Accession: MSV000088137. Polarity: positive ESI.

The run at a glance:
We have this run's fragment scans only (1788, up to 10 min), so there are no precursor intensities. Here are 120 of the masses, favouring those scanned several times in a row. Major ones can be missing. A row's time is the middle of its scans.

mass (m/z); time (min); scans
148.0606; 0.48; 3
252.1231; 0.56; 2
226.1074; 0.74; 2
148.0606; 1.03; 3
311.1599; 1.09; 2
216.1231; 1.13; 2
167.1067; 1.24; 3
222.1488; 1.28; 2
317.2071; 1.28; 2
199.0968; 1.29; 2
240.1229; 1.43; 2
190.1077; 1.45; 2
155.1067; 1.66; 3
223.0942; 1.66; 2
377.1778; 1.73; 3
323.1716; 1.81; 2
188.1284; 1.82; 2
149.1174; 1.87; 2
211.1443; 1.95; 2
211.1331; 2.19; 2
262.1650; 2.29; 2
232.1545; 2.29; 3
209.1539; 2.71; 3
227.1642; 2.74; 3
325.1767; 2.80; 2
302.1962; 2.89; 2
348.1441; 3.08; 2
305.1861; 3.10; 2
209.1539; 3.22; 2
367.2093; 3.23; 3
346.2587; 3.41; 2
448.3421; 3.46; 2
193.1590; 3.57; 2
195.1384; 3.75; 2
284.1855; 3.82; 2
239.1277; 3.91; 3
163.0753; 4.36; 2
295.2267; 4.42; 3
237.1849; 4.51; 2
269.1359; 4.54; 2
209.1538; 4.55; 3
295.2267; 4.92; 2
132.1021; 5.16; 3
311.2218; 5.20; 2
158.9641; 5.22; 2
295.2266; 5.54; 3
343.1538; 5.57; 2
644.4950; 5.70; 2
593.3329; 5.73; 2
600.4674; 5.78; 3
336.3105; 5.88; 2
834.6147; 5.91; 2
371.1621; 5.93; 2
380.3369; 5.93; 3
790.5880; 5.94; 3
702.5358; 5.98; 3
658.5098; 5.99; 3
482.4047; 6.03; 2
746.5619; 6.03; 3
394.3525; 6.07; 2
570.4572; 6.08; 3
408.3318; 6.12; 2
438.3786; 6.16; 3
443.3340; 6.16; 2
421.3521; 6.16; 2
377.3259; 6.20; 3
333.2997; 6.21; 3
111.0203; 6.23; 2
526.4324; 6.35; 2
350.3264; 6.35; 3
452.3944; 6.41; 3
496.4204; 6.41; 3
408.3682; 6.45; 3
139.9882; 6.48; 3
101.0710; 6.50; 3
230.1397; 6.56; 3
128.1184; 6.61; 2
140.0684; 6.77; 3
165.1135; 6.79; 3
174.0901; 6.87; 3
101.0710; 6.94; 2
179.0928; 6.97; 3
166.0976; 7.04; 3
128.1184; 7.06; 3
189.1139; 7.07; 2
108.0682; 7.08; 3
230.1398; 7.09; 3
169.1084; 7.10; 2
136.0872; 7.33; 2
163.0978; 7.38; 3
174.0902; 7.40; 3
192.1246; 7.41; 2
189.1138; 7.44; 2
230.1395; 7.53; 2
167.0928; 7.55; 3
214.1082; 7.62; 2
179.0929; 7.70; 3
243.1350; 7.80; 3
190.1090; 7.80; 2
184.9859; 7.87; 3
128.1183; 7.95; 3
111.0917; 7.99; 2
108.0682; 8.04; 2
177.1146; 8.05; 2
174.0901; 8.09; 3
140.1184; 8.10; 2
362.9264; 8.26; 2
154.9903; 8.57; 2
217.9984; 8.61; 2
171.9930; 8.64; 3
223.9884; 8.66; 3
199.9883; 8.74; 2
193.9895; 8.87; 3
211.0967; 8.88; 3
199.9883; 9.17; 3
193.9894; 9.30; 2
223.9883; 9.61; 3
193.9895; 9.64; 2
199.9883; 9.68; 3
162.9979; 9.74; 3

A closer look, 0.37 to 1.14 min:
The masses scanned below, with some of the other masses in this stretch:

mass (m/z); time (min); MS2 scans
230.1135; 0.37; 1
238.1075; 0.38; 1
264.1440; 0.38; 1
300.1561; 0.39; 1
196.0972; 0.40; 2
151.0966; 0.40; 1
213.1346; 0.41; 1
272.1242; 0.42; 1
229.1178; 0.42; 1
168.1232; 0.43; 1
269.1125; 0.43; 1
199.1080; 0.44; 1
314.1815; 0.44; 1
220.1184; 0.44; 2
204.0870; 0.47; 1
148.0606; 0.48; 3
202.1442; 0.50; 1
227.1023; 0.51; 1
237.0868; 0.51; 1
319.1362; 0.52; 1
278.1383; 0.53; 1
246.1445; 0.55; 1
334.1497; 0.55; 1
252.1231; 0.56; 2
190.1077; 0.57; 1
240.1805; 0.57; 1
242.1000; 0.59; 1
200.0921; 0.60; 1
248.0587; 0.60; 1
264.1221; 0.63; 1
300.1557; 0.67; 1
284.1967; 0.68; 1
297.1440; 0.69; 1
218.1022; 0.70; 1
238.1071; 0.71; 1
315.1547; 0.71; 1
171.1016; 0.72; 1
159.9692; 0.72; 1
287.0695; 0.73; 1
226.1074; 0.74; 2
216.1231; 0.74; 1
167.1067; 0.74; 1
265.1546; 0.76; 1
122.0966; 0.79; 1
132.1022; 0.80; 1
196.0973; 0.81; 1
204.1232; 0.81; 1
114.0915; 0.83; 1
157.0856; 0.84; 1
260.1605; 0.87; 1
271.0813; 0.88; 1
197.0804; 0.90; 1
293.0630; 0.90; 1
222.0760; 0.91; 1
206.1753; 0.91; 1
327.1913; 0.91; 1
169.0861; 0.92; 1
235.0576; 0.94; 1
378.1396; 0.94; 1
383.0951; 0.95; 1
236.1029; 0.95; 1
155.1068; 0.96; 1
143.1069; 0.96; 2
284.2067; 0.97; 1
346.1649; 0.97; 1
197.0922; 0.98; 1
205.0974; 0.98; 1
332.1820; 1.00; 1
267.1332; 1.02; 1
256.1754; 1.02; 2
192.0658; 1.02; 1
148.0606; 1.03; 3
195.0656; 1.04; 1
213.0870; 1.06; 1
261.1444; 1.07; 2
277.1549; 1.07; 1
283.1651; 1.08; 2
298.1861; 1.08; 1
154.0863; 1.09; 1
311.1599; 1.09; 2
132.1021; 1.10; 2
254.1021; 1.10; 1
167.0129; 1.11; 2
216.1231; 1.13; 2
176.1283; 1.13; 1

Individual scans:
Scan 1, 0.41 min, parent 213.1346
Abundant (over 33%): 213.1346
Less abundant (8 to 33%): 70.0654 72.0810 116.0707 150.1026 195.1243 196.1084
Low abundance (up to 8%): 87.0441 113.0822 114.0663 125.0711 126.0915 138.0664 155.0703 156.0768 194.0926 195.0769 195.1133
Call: Ion C9H17N4O2+, likely [M+H]+ of C9H16N4O2; structure open. Estimated probability 0.84.
Annotated peaks: m/z 213.1346 precursor; m/z 196.1084 C9H14N3O2+; m/z 195.1243 C9H15N4O+; m/z 156.0768 C6H10N3O2+; m/z 150.1026 C8H12N3+; m/z 138.0664 C6H8N3O+; m/z 126.0915 C7H12NO+; m/z 125.0711 C6H9N2O+; m/z 116.0707 C5H10NO2+; m/z 114.0663 C4H8N3O+; m/z 113.0822 C4H9N4+; m/z 87.0441 C4H7O2+; m/z 72.0810 C4H10N+; m/z 70.0654 C4H8N+

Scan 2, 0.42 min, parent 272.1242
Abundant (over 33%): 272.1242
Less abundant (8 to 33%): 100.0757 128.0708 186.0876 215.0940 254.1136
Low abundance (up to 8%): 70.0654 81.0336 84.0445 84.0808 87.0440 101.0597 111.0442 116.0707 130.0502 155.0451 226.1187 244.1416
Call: Ion C11H18N3O5+, likely [M+H]+ of C11H17N3O5; structure open. Estimated probability 0.84.
Annotated peaks: m/z 272.1242 precursor; m/z 254.1136 C11H16N3O4+; m/z 226.1187 C10H16N3O3+; m/z 186.0876 C7H12N3O3+; m/z 155.0451 C6H7N2O3+; m/z 130.0502 C5H8NO3+; m/z 128.0708 C6H10NO2+; m/z 116.0707 C5H10NO2+; m/z 111.0442 C6H7O2+; m/z 101.0597 C5H9O2+; m/z 100.0757 C5H10NO+; m/z 87.0440 C4H7O2+; m/z 84.0808 C5H10N+; m/z 84.0445 C4H6NO+; m/z 81.0336 C5H5O+; m/z 70.0654 C4H8N+
Possible structures for C11H17N3O5 [M+H]+ (probability): CC1CC2C(O)N=C(N)NC23C(O)C(=O)OC1C3O, p=0.15; none of these, p=0.85

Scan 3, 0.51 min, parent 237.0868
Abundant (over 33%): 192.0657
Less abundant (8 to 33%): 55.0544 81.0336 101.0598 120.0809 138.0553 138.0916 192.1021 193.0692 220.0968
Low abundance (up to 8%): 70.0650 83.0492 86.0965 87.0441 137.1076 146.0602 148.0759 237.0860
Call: The ion is C11H13N2O4+. Estimated probability 0.98.
Annotated peaks: m/z 237.0860 precursor; m/z 192.0657 C10H10NO3+; m/z 148.0759 C9H10NO+; m/z 146.0602 C9H8NO+; m/z 138.0916 C8H12NO+; m/z 138.0553 C7H8NO2+; m/z 137.1076 C8H13N2+; m/z 120.0809 C8H10N+; m/z 101.0598 C5H9O2+; m/z 87.0441 C4H7O2+; m/z 83.0492 C5H7O+; m/z 81.0336 C5H5O+; m/z 55.0544 C4H7+

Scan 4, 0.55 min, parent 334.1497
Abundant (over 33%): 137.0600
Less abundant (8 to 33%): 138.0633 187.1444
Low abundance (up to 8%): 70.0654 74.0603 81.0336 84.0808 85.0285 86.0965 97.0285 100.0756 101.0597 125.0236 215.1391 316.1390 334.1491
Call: The ion is C14H24NO8+. Estimated probability 1.00.
Annotated peaks: m/z 334.1491 precursor; m/z 137.0600 C8H9O2+; m/z 125.0236 C6H5O3+

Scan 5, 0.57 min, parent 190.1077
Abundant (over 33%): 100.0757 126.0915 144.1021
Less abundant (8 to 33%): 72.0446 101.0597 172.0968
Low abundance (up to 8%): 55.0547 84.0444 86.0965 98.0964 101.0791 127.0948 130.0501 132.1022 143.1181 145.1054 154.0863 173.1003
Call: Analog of N,N-Bis(2-hydroxyethyl)formamide (O=CN(CCO)CCO); mass difference +56.0262, +C3H4O. So [M+H]+ of C8H15NO4. The formula is firmer than the structure.
Annotated peaks: m/z 172.0968 C8H14NO3+; m/z 144.1021 C7H14NO2+; m/z 126.0915 C7H12NO+; m/z 101.0597 C5H9O2+; m/z 100.0757 C5H10NO+; m/z 72.0446 C3H6NO+

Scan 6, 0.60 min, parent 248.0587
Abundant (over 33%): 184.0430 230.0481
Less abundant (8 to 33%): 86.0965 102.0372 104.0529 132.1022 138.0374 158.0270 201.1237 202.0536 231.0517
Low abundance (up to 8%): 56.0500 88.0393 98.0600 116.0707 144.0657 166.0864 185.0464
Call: Ion C9H14NO5S+, likely [M+H]+ of C9H13NO5S; structure open. Estimated probability 0.89. Likely class: Carboxylic acids and derivatives.
Annotated peaks: m/z 230.0481 C9H12NO4S+; m/z 202.0536 C8H12NO3S+; m/z 184.0430 C8H10NO2S+; m/z 166.0864 C9H12NO2+; m/z 158.0270 C6H8NO2S+; m/z 144.0657 C6H10NO3+; m/z 138.0374 C7H8NS+; m/z 132.1022 C6H14NO2+; m/z 116.0707 C5H10NO2+; m/z 104.0529 C4H10NS+; m/z 102.0372 C4H8NS+; m/z 98.0600 C5H8NO+; m/z 88.0393 C3H6NO2+; m/z 86.0965 C5H12N+; m/z 56.0500 C3H6N+
Possible structures for C9H13NO5S [M+H]+ (probability): CSCCC(NC(=O)C=CC(=O)O)C(=O)O, p=0.33; C=C(C(=O)O)C(=O)NC(CCSC)C(=O)O (in silico), p=0.04; none of these, p=0.63

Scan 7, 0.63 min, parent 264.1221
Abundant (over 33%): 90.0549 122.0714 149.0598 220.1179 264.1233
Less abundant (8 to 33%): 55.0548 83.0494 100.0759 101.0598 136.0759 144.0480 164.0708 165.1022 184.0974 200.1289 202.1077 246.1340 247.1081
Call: Low-mass fragments fit 136.0759 C8H10NO+, 122.0714 C6H8N3+, 101.0598 C5H9O2+, 100.0759 C5H10NO+, 90.0549 C3H8NO2+, 83.0494 C5H7O+, 55.0548 C4H7+. Commonly read as 136.0759 (tyrosine immonium), though other structures fit.

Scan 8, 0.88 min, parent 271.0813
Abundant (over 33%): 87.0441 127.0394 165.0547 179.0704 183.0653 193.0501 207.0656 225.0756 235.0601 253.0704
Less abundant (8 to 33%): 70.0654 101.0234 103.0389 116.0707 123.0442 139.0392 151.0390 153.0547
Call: Formula only (level 4): C12H14O7, [M+H]+.
Annotated peaks: m/z 253.0704 C12H13O6+; m/z 235.0601 C12H11O5+; m/z 225.0756 C11H13O5+; m/z 207.0656 C11H11O4+; m/z 193.0501 C10H9O4+; m/z 183.0653 C9H11O4+; m/z 179.0704 C10H11O3+; m/z 165.0547 C9H9O3+; m/z 153.0547 C8H9O3+; m/z 151.0390 C8H7O3+; m/z 139.0392 C7H7O3+; m/z 127.0394 C6H7O3+; m/z 123.0442 C7H7O2+; m/z 103.0389 C4H7O3+; m/z 101.0234 C4H5O3+; m/z 87.0441 C4H7O2+

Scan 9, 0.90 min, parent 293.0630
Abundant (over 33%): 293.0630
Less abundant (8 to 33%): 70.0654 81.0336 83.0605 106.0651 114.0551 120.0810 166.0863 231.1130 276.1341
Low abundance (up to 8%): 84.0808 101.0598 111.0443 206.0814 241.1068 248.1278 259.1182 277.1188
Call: Appears at about the same time as scan 8, and together they fit one molecule, C12H14O7, as [M+H]+ there and [M+Na]+ here. Without that clue: Low-mass fragments fit 114.0551 C5H8NO2+, 111.0443 C6H7O2+, 106.0651 C7H8N+, 101.0598 C5H9O2+, 84.0808 C5H10N+, 83.0605 C4H7N2+, 81.0336 C5H5O+, 70.0654 C4H8N+. Commonly read as 84.0808 (lysine or pipecolate immonium), 70.0654 (proline immonium), though other structures fit.

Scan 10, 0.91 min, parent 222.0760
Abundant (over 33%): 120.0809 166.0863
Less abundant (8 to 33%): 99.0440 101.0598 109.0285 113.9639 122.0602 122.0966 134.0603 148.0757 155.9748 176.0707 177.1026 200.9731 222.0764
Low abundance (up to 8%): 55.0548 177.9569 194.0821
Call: [M+H]+ of C11H11NO4, probably 2-(oxaldehydoylamino)-3-phenylpropanoic acid, O=CC(=O)NC(Cc1ccccc1)C(=O)O. Estimated probability 0.71. Likely class: Carboxylic acids and derivatives.
Annotated peaks: m/z 222.0764 precursor; m/z 194.0821 C10H12NO3+; m/z 176.0707 C10H10NO2+; m/z 166.0863 C9H12NO2+ from *NC(Cc1ccccc1)C(=O)O; m/z 148.0757 C9H10NO+; m/z 134.0603 C8H8NO+; m/z 122.0966 C8H12N+; m/z 122.0602 C7H8NO+; m/z 120.0809 C8H10N+ phenylalanine immonium; m/z 109.0285 C6H5O2+; m/z 101.0598 C5H9O2+; m/z 99.0440 C5H7O2+; m/z 55.0548 C4H7+
Possible structures for C11H11NO4 [M+H]+ (probability): 2-(oxaldehydoylamino)-3-phenylpropanoic acid, O=CC(=O)NC(Cc1ccccc1)C(=O)O, p=0.71; none of these, p=0.29

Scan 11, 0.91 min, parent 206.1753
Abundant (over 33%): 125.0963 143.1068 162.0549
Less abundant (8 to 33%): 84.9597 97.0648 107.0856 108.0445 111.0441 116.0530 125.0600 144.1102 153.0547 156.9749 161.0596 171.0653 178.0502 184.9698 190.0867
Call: Ion C10H24NO3+, likely [M+NH4]+ of C10H20O3; structure open.

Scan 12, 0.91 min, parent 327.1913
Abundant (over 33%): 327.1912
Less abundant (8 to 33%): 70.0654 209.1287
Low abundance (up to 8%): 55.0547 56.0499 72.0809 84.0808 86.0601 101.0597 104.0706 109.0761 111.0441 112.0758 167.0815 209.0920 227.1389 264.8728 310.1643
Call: Ion C16H27N2O5+, likely [M+H]+ of C16H26N2O5; structure open. Estimated probability 0.77.
Annotated peaks: m/z 327.1912 precursor; m/z 310.1643 C16H24NO5+; m/z 227.1389 C11H19N2O3+; m/z 209.1287 C11H17N2O2+; m/z 209.0920 C10H13N2O3+; m/z 167.0815 C8H11N2O2+; m/z 112.0758 C6H10NO+; m/z 111.0441 C6H7O2+; m/z 109.0761 C6H9N2+; m/z 104.0706 C4H10NO2+; m/z 101.0597 C5H9O2+; m/z 86.0601 C4H8NO+; m/z 84.0808 C5H10N+; m/z 72.0809 C4H10N+; m/z 70.0654 C4H8N+; m/z 56.0499 C3H6N+; m/z 55.0547 C4H7+
Possible structures for C16H26N2O5 [M+H]+ (probability): CC(C)(C)OC(=O)N1CCCC(C(=O)N2CCCC2C(=O)O)C1, p=0.43; none of these, p=0.57

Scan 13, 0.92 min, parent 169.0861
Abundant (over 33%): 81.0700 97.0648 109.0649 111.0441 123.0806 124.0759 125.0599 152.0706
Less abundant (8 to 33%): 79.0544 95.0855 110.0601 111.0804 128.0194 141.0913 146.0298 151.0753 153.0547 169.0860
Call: Neutral losses: H2O to 151.0753, CO to 141.0913, CH2O2 to 123.0806, C2H4O2 to 109.0649. Low-mass fragments fit 153.0547 C8H9O3+, 141.0913 C8H13O2+, 125.0599 C7H9O2+, 124.0759 C7H10NO+, 123.0806 C8H11O+, 111.0804 C7H11O+, 111.0441 C6H7O2+, 110.0601 C6H8NO+, 109.0649 C7H9O+, 97.0648 C6H9O+, 95.0855 C7H11+, 81.0700 C6H9+, 79.0544 C6H7+.

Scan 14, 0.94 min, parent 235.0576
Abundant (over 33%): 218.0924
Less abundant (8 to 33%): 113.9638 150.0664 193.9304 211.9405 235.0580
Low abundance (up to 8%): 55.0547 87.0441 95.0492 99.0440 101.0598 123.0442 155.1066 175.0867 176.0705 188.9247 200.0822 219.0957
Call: Reads as inorganic or metal-containing ion. This scan alone may not settle the call. Estimated probability 0.78.

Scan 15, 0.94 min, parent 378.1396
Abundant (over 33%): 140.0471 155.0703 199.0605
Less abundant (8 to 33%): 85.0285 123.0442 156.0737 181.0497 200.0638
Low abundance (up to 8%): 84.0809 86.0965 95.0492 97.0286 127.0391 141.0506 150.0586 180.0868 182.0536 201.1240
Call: Glucosyringic acid, COc1cc(C(=O)O)cc(OC)c1OC1OC(CO)C(O)C(O)C1O or a close isomer (C15H20O10, [M+NH4]+). Estimated probability 0.93. Likely class: Tannins.
Annotated peaks: m/z 199.0605 C9H11O5+; m/z 181.0497 C9H9O4+; m/z 180.0868 C6H14NO5+; m/z 155.0703 C8H11O3+; m/z 140.0471 C7H8O3+•; m/z 123.0442 C7H7O2+; m/z 95.0492 C6H7O+; m/z 85.0285 C4H5O2+
Possible structures for C15H20O10 [M+NH4]+ (probability): Glucosyringic acid, COc1cc(C(=O)O)cc(OC)c1OC1OC(CO)C(O)C(O)C1O, p=0.40; Benzoic acid + 1O, 2MeO, O-Hex, COc1cc(C(=O)OC2OC(CO)C(O)C(O)C2O)cc(OC)c1O, p=0.12; none of these, p=0.48

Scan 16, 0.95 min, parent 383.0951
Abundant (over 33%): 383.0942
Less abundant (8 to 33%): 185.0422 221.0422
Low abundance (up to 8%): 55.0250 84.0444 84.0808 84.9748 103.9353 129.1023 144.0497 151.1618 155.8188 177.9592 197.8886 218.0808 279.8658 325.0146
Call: Appears at about the same time as scan 15, and the two masses fit one molecule, C15H20O10, as [M+NH4]+ there and [M+Na]+ here. From this scan alone: Neutral losses: C6H10O5 to 221.0422. Low-mass fragments fit 129.1023 C6H13N2O+, 84.0808 C5H10N+, 84.0444 C4H6NO+. Commonly read as 84.0808 (lysine or pipecolate immonium), 84.0444 (glutamate or glutamine fragment), though other structures fit.

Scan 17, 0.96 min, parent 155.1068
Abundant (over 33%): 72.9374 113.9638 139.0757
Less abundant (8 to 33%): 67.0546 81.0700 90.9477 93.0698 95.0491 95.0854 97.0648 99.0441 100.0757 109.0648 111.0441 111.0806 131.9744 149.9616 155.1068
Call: Neutral losses: C2H6O to 109.0648, C4H8 to 99.0441, C2H4O2 to 95.0854. Low-mass fragments fit 139.0757 C8H11O2+, 111.0806 C7H11O+, 111.0441 C6H7O2+, 109.0648 C7H9O+, 100.0757 C5H10NO+, 99.0441 C5H7O2+, 97.0648 C6H9O+, 95.0854 C7H11+, 95.0491 C6H7O+, 93.0698 C7H9+, 81.0700 C6H9+, 67.0546 C5H7+.

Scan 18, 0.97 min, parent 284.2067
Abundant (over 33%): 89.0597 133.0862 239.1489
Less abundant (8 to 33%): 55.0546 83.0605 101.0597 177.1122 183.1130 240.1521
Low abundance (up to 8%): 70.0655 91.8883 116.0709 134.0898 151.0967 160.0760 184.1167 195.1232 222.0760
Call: [M+NH4]+ of C12H26O6; best candidate, uncertain: 3,6,9,12,15-Pentaoxaheptadecan-1-ol, CCOCCOCCOCCOCCOCCO. Estimated probability 0.52. Likely class: Organooxygen compounds.
Annotated peaks: m/z 239.1489 C10H23O6+; m/z 151.0967 C6H15O4+; m/z 133.0862 C6H13O3+; m/z 101.0597 C5H9O2+; m/z 89.0597 C4H9O2+; m/z 55.0546 C4H7+
Possible structures for C12H26O6 [M+NH4]+ (probability): 3,6,9,12,15-Pentaoxaheptadecan-1-ol, CCOCCOCCOCCOCCOCCO, p=0.52; none of these, p=0.48

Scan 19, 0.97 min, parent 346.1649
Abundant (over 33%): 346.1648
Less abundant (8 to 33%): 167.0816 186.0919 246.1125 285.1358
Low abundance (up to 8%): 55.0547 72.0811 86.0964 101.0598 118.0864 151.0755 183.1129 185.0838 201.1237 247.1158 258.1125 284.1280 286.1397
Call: Ion formula probably C19H24NO5+. This scan alone may not settle the call. Estimated probability 0.80.
Annotated peaks: m/z 346.1648 precursor; m/z 285.1358 C17H19NO3+•; m/z 284.1280 C17H18NO3+; m/z 258.1125 C15H16NO3+; m/z 246.1125 C14H16NO3+; m/z 186.0919 C12H12NO+; m/z 185.0838 C12H11NO+•; m/z 151.0755 C9H11O2+; m/z 118.0864 C5H12NO2+; m/z 101.0598 C5H9O2+; m/z 86.0964 C5H12N+; m/z 72.0811 C4H10N+; m/z 55.0547 C4H7+

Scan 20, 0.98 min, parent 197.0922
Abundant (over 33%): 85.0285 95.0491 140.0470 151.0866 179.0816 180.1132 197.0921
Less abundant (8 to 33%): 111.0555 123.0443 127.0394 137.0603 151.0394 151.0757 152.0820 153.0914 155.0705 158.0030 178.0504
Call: Neutral losses: H2O to 179.0816, CH2O2 to 151.0866. Low-mass fragments fit 155.0705 C8H11O3+, 153.0914 C9H13O2+, 152.0820 C7H10N3O+, 151.0866 C8H11N2O+, 151.0757 C9H11O2+, 137.0603 C8H9O2+, 127.0394 C6H7O3+, 123.0443 C7H7O2+, 111.0555 C5H7N2O+, 95.0491 C6H7O+, 85.0285 C4H5O2+.

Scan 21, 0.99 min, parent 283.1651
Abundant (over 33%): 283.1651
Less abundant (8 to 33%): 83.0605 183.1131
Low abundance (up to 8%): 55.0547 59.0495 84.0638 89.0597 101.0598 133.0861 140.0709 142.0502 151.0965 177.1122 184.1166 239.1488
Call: Ion formula probably C14H23N2O4+. This ion alone may not settle the call. Estimated probability 0.80.
Annotated peaks: m/z 283.1651 precursor; m/z 183.1131 C9H15N2O2+; m/z 101.0598 C5H9O2+; m/z 83.0605 C4H7N2+; m/z 55.0547 C4H7+

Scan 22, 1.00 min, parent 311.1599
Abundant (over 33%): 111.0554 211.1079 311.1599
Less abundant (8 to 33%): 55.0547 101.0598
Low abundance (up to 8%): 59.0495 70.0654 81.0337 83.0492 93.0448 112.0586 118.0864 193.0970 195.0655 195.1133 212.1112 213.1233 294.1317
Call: Ion formula probably C15H23N2O5+. This scan alone may not settle the call. Estimated probability 0.72.
Annotated peaks: m/z 311.1599 precursor; m/z 213.1233 C10H17N2O3+; m/z 211.1079 C10H15N2O3+; m/z 195.1133 C10H15N2O2+; m/z 195.0655 C10H11O4+; m/z 193.0970 C10H13N2O2+; m/z 118.0864 C5H12NO2+; m/z 111.0554 C5H7N2O+; m/z 101.0598 C5H9O2+; m/z 93.0448 C5H5N2+; m/z 83.0492 C5H7O+; m/z 81.0337 C5H5O+; m/z 70.0654 C4H8N+; m/z 55.0547 C4H7+

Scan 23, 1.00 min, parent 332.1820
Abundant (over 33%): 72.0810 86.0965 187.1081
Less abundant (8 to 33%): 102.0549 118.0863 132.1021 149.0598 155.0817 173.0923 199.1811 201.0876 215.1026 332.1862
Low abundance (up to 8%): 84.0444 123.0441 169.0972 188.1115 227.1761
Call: [M+H]+ of C14H25N3O6; a weak lead is Asp-Val-Val, CC(C)C(NC(=O)C(NC(=O)C(N)CC(=O)O)C(C)C)C(=O)O or something close to it. Estimated probability 0.59. Likely class: Polypeptides.
Annotated peaks: m/z 227.1761 C12H23N2O2+; m/z 215.1026 C9H15N2O4+; m/z 201.0876 C8H13N2O4+; m/z 199.1811 C11H23N2O+; m/z 187.1081 C8H15N2O3+; m/z 173.0923 C7H13N2O3+; m/z 169.0972 C8H13N2O2+; m/z 155.0817 C7H11N2O2+; m/z 149.0598 C9H9O2+; m/z 132.1021 C6H14NO2+; m/z 123.0441 C7H7O2+; m/z 118.0863 C5H12NO2+; m/z 102.0549 C4H8NO2+; m/z 86.0965 C5H12N+; m/z 84.0444 C4H6NO+; m/z 72.0810 C4H10N+

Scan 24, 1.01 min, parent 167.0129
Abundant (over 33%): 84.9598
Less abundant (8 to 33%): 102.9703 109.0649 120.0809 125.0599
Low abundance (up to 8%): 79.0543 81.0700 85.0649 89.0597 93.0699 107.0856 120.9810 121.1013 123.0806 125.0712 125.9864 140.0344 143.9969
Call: Likely calcium adduct ion: CaC5H7N2O2+. Estimated probability 0.54.

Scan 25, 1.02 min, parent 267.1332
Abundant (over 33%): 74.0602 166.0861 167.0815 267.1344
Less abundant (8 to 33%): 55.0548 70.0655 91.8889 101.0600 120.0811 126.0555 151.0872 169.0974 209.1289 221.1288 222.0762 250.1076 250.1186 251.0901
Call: Ion C13H19N2O4+, likely [M+H]+ of C13H18N2O4; structure open. This scan alone may not settle the call. Estimated probability 0.72.
Annotated peaks: m/z 267.1344 precursor; m/z 250.1076 C13H16NO4+; m/z 222.0762 C11H12NO4+; m/z 221.1288 C12H17N2O2+; m/z 209.1289 C11H17N2O2+; m/z 169.0974 C8H13N2O2+; m/z 167.0815 C8H11N2O2+; m/z 166.0861 C9H12NO2+; m/z 151.0872 C8H11N2O+; m/z 126.0555 C6H8NO2+; m/z 120.0811 C8H10N+; m/z 101.0600 C5H9O2+; m/z 74.0602 C3H8NO+; m/z 70.0655 C4H8N+; m/z 55.0548 C4H7+

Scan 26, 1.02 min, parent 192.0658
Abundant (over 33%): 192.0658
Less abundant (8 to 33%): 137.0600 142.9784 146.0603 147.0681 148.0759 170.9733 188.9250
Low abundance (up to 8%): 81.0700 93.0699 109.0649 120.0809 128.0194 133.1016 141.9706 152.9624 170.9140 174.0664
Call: Ion formula probably C10H10NO3+. This scan alone may not settle the call.

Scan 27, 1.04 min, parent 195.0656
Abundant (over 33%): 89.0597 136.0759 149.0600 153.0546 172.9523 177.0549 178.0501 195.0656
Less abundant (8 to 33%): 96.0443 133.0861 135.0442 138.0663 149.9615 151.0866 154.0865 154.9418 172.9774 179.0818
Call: Neutral losses: H2O to 177.0549, C2H2O to 153.0546, CH2O2 to 149.0600, C2H4O2 to 135.0442. Low-mass fragments fit 153.0546 C8H9O3+, 138.0663 C6H8N3O+, 133.0861 C6H13O3+, 89.0597 C4H9O2+. Commonly read as 133.0861 (polyethylene glycol unit), 89.0597 (polyethylene glycol unit), though other structures fit.

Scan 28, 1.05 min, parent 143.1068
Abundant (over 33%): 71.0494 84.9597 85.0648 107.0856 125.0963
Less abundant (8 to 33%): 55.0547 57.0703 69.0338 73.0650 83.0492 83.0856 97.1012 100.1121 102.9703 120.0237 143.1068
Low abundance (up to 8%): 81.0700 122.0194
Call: Ion C8H15O2+, likely [M+H]+ of C8H14O2; structure open. Estimated probability 0.87.
Annotated peaks: m/z 143.1068 precursor; m/z 125.0963 C8H13O+; m/z 107.0856 C8H11+; m/z 97.1012 C7H13+; m/z 85.0648 C5H9O+; m/z 83.0856 C6H11+; m/z 83.0492 C5H7O+; m/z 81.0700 C6H9+; m/z 73.0650 C4H9O+; m/z 71.0494 C4H7O+; m/z 69.0338 C4H5O+; m/z 57.0703 C4H9+; m/z 55.0547 C4H7+

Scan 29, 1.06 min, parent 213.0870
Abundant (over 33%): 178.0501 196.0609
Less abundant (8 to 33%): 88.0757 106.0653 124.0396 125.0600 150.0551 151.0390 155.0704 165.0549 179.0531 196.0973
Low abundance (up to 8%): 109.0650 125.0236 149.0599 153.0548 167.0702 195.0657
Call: Ion C9H13N2O4+, likely [M+NH4]+ of C9H9NO4; structure open. Estimated probability 0.74.
Annotated peaks: m/z 196.0609 C9H10NO4+; m/z 178.0501 C9H8NO3+; m/z 155.0704 C8H11O3+; m/z 153.0548 C8H9O3+; m/z 151.0390 C8H7O3+; m/z 150.0551 C8H8NO2+; m/z 125.0600 C7H9O2+; m/z 125.0236 C6H5O3+; m/z 124.0396 C6H6NO2+; m/z 109.0650 C7H9O+; m/z 106.0653 C7H8N+; m/z 88.0757 C4H10NO+
Possible structures for C9H9NO4 [M+NH4]+ (probability): N-Acetyl Mesalazine, CC(=O)Nc1ccc(O)c(C(=O)O)c1, p=0.06; 2-Hydroxy-7-methoxy-2H-1,4-benzoxazin-3(4H)-one, COc1ccc2c(c1)OC(O)C(=O)N2, p=0.04; none of these, p=0.90

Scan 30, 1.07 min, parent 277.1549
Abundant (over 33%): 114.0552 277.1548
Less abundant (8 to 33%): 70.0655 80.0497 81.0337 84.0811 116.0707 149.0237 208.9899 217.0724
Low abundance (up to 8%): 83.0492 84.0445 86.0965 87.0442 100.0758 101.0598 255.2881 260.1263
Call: [M]+ of C15H21N2O3; best candidate, uncertain: O=C(O)C1CCCN1C(=O)CCCC[n+]1ccccc1. Estimated probability 0.62.
Annotated peaks: m/z 277.1548 precursor; m/z 149.0237 C8H5O3+; m/z 116.0707 C5H10NO2+; m/z 114.0552 C5H8NO2+; m/z 101.0598 C5H9O2+; m/z 100.0758 C5H10NO+; m/z 87.0442 C4H7O2+; m/z 86.0965 C5H12N+; m/z 84.0811 C5H10N+; m/z 84.0445 C4H6NO+; m/z 83.0492 C5H7O+; m/z 81.0337 C5H5O+; m/z 80.0497 C5H6N+; m/z 70.0655 C4H8N+
Possible structures for C15H21N2O3 [M]+ (probability): O=C(O)C1CCCN1C(=O)CCCC[n+]1ccccc1, p=0.62; none of these, p=0.38

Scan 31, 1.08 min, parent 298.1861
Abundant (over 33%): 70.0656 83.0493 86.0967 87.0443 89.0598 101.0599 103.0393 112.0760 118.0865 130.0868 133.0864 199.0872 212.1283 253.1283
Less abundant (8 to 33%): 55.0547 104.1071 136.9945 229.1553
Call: Ion formula probably C12H28NO7+. Estimated probability 0.60.
Annotated peaks: m/z 253.1283 C10H21O7+; m/z 212.1283 C11H18NO3+; m/z 133.0864 C6H13O3+; m/z 130.0868 C6H12NO2+; m/z 118.0865 C5H12NO2+; m/z 112.0760 C6H10NO+; m/z 104.1071 C5H14NO+; m/z 103.0393 C4H7O3+; m/z 101.0599 C5H9O2+; m/z 89.0598 C4H9O2+; m/z 87.0443 C4H7O2+; m/z 86.0967 C5H12N+; m/z 83.0493 C5H7O+; m/z 70.0656 C4H8N+; m/z 55.0547 C4H7+

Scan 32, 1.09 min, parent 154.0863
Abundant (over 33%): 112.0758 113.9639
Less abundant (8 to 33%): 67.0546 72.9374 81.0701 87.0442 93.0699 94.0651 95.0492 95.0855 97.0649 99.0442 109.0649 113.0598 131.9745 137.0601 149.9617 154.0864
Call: Ion formula probably C8H12NO2+. Estimated probability 0.85.
Annotated peaks: m/z 154.0864 precursor; m/z 137.0601 C8H9O2+; m/z 113.0598 C6H9O2+; m/z 112.0758 C6H10NO+; m/z 109.0649 C7H9O+; m/z 99.0442 C5H7O2+; m/z 97.0649 C6H9O+; m/z 95.0855 C7H11+; m/z 95.0492 C6H7O+; m/z 94.0651 C6H8N+; m/z 93.0699 C7H9+; m/z 87.0442 C4H7O2+; m/z 81.0701 C6H9+; m/z 67.0546 C5H7+

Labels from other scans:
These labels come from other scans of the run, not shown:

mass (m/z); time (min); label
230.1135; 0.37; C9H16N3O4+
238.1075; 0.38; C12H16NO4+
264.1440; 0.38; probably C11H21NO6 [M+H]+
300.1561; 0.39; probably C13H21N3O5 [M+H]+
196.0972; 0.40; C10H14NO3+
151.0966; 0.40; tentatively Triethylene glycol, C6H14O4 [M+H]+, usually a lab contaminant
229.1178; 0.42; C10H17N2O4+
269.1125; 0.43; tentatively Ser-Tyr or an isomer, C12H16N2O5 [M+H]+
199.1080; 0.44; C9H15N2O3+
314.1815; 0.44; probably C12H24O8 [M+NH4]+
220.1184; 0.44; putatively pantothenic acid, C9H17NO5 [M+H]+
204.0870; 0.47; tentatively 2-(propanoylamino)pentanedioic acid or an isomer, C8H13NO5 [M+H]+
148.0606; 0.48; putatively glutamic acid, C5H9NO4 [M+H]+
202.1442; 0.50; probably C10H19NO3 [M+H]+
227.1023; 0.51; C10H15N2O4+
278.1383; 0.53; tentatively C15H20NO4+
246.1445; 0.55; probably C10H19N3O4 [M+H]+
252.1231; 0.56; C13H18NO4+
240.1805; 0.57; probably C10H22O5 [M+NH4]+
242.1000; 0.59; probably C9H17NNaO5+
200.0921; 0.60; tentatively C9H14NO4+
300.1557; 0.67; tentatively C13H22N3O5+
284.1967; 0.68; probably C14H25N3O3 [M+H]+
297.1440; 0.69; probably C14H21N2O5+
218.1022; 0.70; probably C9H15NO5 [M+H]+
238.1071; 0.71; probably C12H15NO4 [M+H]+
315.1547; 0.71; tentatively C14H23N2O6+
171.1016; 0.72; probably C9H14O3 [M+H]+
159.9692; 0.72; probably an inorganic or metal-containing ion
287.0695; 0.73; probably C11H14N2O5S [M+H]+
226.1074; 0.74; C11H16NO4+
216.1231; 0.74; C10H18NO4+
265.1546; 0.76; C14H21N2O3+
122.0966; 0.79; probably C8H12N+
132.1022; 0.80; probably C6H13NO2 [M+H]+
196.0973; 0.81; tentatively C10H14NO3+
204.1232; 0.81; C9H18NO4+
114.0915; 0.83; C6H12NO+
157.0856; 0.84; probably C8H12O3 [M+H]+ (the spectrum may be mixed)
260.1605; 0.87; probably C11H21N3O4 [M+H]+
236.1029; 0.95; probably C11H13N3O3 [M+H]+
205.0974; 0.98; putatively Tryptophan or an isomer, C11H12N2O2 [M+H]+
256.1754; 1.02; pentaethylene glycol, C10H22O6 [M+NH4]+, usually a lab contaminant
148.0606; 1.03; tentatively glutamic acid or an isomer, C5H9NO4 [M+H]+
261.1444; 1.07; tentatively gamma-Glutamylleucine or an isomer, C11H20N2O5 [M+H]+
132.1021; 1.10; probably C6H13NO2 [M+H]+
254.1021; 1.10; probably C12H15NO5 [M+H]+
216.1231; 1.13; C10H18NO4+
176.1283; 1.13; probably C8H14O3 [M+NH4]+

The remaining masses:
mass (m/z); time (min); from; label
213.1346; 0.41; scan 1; probably C9H16N4O2 [M+H]+
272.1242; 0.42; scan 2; probably C11H17N3O5 [M+H]+
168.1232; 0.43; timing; probably [M+NH4]+ of the molecule that gives 151.0966 (tentatively Triethylene glycol), usually a lab contaminant
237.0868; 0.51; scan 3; C11H13N2O4+
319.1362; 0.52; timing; probably [M+Na]+ of the molecule that gives 314.1815 (C12H24O8)
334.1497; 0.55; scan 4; C14H24NO8+
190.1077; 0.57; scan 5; probably C8H15NO4 [M+H]+
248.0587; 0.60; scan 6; probably C9H13NO5S [M+H]+
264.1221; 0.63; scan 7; unknown
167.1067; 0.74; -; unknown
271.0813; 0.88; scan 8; probably C12H14O7 [M+H]+
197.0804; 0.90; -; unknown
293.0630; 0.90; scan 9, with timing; probably [M+Na]+ of the molecule that gives 271.0813 (C12H14O7)
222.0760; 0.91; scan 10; likely 2-(oxaldehydoylamino)-3-phenylpropanoic acid, C11H11NO4 [M+H]+
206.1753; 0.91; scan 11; probably C10H20O3 [M+NH4]+
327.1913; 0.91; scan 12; probably C16H26N2O5 [M+H]+
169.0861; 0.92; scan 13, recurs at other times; unknown (perhaps background, or a peak's tail)
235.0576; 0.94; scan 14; probably an inorganic or metal-containing ion
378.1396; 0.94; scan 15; Glucosyringic acid or an isomer, C15H20O10 [M+NH4]+
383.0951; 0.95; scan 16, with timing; probably [M+Na]+ of the molecule that gives 378.1396 (Glucosyringic acid or an isomer)
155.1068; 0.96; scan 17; unknown
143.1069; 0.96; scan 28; probably C8H14O2 [M+H]+
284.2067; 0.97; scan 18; tentatively 3,6,9,12,15-Pentaoxaheptadecan-1-ol, C12H26O6 [M+NH4]+, usually a lab contaminant
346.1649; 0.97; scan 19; tentatively C19H24NO5+
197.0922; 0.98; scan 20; unknown
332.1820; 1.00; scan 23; tentatively Asp-Val-Val or an isomer, C14H25N3O6 [M+H]+
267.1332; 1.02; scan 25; probably C13H18N2O4 [M+H]+
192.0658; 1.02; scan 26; tentatively C10H10NO3+
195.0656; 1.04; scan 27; unknown
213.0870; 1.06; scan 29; probably C9H9NO4 [M+NH4]+
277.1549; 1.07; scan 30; tentatively O=C(O)C1CCCN1C(=O)CCCC[n+]1ccccc1, C15H21N2O3 [M]+
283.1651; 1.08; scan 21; tentatively C14H23N2O4+
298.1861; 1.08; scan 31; tentatively C12H28NO7+
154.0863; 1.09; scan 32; tentatively C8H12NO2+
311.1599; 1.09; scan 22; tentatively C15H23N2O5+
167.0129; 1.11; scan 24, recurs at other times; probably a calcium adduct ion (perhaps background, or a peak's tail)

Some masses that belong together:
- At 0.40 min, 2 masses probably come from one molecule, tentatively Triethylene glycol (C6H14O4), usually a lab contaminant: 151.0966 [M+H]+ and 168.1232 [M+NH4]+.
- At 0.44 min, 2 masses probably come from one molecule, C12H24O8: 314.1815 [M+NH4]+ and 319.1362 [M+Na]+.
- At 0.88 min, 2 masses probably come from one molecule, C12H14O7: 271.0813 [M+H]+ and 293.0630 [M+Na]+.
- At 0.94 min, 2 masses probably come from one molecule, Glucosyringic acid or an isomer (C15H20O10): 378.1396 [M+NH4]+ and 383.0951 [M+Na]+.